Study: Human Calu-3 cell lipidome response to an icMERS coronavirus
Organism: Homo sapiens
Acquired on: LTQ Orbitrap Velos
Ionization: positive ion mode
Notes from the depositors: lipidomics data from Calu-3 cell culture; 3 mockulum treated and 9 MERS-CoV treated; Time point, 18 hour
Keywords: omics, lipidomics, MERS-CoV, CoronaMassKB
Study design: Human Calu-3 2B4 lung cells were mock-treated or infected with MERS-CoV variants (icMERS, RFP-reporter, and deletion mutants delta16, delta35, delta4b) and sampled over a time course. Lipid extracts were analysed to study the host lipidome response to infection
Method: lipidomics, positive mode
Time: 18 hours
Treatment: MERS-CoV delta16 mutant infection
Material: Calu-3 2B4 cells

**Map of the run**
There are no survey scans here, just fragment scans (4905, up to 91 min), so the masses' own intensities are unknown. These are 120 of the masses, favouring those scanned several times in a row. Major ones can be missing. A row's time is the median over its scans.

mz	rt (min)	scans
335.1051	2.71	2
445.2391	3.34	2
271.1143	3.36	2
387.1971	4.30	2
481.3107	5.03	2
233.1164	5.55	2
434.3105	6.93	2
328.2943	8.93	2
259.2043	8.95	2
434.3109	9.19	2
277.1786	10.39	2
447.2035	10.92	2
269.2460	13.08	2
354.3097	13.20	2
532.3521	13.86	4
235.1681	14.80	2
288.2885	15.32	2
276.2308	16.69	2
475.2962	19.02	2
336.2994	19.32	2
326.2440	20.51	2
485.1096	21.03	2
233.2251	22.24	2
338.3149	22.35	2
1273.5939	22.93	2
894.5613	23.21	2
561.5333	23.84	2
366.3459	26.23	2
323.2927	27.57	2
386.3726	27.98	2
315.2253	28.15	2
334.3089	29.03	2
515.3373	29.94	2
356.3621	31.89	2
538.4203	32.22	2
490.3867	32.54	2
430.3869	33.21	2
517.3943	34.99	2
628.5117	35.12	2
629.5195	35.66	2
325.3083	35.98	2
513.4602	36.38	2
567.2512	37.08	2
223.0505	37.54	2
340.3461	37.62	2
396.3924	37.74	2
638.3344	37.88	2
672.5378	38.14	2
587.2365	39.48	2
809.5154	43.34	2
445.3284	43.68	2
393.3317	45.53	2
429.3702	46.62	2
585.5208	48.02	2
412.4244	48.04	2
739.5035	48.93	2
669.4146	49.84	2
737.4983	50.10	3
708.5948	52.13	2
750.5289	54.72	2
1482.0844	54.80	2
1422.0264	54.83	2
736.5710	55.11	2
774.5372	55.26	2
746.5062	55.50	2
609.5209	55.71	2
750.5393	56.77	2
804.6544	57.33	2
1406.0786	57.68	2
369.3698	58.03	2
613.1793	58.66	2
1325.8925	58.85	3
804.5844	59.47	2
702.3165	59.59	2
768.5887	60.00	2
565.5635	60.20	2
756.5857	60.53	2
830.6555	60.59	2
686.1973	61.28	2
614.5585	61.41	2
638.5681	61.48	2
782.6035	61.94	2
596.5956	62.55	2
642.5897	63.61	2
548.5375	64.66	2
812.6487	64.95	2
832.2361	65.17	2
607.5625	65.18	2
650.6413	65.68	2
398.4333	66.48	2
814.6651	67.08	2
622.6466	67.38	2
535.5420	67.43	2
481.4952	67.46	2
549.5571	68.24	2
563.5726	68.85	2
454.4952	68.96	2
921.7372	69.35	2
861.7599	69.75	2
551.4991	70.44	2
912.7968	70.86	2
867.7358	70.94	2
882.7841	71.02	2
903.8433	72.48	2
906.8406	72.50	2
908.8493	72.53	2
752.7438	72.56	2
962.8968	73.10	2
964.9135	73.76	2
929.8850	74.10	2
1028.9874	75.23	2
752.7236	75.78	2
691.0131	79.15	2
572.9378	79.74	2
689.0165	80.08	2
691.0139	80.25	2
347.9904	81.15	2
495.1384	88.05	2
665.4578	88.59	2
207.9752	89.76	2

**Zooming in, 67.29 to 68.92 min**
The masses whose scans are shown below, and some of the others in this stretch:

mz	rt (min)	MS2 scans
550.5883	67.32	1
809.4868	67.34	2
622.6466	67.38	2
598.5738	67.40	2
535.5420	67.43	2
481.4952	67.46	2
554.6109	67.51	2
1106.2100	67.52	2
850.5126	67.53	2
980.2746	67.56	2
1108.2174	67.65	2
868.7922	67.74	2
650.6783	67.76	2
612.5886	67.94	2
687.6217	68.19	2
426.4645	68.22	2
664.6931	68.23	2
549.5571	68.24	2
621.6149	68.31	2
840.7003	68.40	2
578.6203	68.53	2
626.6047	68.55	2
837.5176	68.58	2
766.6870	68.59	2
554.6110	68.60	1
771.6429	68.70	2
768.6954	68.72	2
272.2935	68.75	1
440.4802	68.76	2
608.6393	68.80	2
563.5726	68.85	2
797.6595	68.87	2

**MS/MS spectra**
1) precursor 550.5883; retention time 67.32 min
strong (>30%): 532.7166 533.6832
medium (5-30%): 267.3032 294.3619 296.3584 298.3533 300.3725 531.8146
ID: Composition C37H76NO+; not identified further. This scan alone may not settle the call.

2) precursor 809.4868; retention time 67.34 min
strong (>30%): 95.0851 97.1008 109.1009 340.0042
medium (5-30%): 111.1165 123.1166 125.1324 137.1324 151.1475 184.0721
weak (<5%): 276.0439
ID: By mass alone: 123.1166 C9H15+, 111.1165 C8H15+, 109.1009 C8H13+, 97.1008 C7H13+, 95.0851 C7H11+. No confident formula. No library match.

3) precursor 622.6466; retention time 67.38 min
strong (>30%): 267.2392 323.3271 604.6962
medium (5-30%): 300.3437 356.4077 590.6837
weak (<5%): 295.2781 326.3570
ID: Tentative composition C41H84NO2+. This scan alone may not settle the call. Much of the strong signal is not assigned to this ion.

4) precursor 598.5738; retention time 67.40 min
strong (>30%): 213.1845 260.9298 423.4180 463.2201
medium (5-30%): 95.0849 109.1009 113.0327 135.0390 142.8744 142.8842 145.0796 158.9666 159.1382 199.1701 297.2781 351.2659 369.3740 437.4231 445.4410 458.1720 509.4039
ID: Tentative composition C37H76NO4+. This scan alone may not settle the call.

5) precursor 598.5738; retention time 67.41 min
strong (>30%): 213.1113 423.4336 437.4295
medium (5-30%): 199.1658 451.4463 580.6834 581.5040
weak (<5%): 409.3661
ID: Tentative composition C37H76NO4+. This scan alone may not settle the call. Much of the strong signal is not assigned to this ion.

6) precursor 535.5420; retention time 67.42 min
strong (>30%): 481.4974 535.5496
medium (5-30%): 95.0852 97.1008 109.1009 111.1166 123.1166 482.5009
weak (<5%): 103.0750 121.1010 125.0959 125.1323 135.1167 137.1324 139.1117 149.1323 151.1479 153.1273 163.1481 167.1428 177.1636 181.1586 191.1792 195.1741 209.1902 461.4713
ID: Reads as inorganic or metal-containing ion. This scan alone may not settle the call. Estimated probability 0.78.

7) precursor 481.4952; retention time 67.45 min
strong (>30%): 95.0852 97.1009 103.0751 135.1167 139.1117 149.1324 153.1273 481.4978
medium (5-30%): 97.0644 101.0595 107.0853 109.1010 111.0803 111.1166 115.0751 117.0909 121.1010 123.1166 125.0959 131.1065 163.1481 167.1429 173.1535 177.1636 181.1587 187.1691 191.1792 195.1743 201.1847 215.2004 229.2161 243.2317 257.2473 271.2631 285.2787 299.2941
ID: Tentative composition C32H65O2+. Estimated probability 0.81. Likely class: Fatty Acyls.

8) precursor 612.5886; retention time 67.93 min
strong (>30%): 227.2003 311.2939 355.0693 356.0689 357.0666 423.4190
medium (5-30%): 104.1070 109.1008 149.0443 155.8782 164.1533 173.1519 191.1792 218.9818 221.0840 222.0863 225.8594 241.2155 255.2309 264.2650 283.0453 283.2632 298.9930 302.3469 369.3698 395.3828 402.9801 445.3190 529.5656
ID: Tentative composition C38H78NO4+. This scan alone may not settle the call.

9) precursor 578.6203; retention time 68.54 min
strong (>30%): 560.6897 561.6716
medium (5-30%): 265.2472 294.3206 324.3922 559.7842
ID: Composition C39H80NO+; not identified further. This scan alone may not settle the call.

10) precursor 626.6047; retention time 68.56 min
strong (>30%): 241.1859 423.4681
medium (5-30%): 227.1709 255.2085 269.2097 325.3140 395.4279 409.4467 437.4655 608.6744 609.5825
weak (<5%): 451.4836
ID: Tentative composition C39H80NO4+. This scan alone may not settle the call.

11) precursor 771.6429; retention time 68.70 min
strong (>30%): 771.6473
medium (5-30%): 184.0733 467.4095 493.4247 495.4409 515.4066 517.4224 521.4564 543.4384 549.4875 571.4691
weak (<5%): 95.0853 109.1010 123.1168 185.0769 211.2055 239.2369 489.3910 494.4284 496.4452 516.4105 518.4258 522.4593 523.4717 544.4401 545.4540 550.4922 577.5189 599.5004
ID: By mass alone: 109.1010 C8H13+, 95.0853 C7H11+. No confident formula. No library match.

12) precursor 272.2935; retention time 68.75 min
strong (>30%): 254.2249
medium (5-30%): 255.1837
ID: Tentative composition C17H38NO+. This scan alone may not settle the call. Much of the strong signal is not assigned to this ion.

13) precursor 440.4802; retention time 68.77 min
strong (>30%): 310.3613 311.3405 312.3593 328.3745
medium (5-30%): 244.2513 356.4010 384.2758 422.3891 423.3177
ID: Composition C29H62NO+; not identified further. This scan alone may not settle the call. Much of the strong signal is not assigned to this ion.

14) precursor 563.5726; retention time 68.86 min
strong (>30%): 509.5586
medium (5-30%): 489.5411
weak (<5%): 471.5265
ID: Tentative composition C38H75O2+. This scan alone may not settle the call. Much of the strong signal is not assigned to this ion.

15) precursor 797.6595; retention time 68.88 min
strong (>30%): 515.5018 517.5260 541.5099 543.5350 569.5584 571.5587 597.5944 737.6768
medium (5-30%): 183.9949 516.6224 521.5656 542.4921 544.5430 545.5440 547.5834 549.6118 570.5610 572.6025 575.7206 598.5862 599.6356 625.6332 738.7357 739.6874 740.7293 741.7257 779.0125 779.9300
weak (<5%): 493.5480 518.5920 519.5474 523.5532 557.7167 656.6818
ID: Composition C49H90NaO6+; not identified further. This scan alone may not settle the call.

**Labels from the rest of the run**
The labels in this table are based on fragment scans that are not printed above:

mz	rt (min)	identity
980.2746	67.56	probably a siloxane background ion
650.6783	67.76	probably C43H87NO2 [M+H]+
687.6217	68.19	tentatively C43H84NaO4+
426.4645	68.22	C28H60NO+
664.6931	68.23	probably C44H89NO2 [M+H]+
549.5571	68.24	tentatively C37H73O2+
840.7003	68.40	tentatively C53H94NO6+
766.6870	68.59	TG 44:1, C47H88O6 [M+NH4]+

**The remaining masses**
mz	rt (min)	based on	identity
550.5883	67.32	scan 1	probably C37H76NO+
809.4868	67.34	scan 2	unassigned
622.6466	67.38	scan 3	tentatively C41H84NO2+ (the spectrum may be mixed)
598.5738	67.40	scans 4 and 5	tentatively C37H76NO4+
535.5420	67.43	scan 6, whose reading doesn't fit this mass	unassigned
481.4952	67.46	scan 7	tentatively C32H65O2+
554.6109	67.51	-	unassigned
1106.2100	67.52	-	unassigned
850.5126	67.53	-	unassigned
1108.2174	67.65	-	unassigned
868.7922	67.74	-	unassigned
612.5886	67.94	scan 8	tentatively C38H78NO4+
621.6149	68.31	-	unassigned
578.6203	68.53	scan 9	probably C39H80NO+
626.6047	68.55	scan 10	tentatively C39H80NO4+
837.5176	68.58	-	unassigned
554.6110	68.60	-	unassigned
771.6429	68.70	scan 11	unassigned
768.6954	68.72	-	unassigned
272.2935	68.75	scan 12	tentatively C17H38NO+ (the spectrum may be mixed)
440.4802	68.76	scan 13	probably C29H62NO+ (the spectrum may be mixed)
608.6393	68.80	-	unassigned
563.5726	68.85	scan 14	tentatively C38H75O2+ (the spectrum may be mixed)
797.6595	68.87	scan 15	probably C49H90NaO6+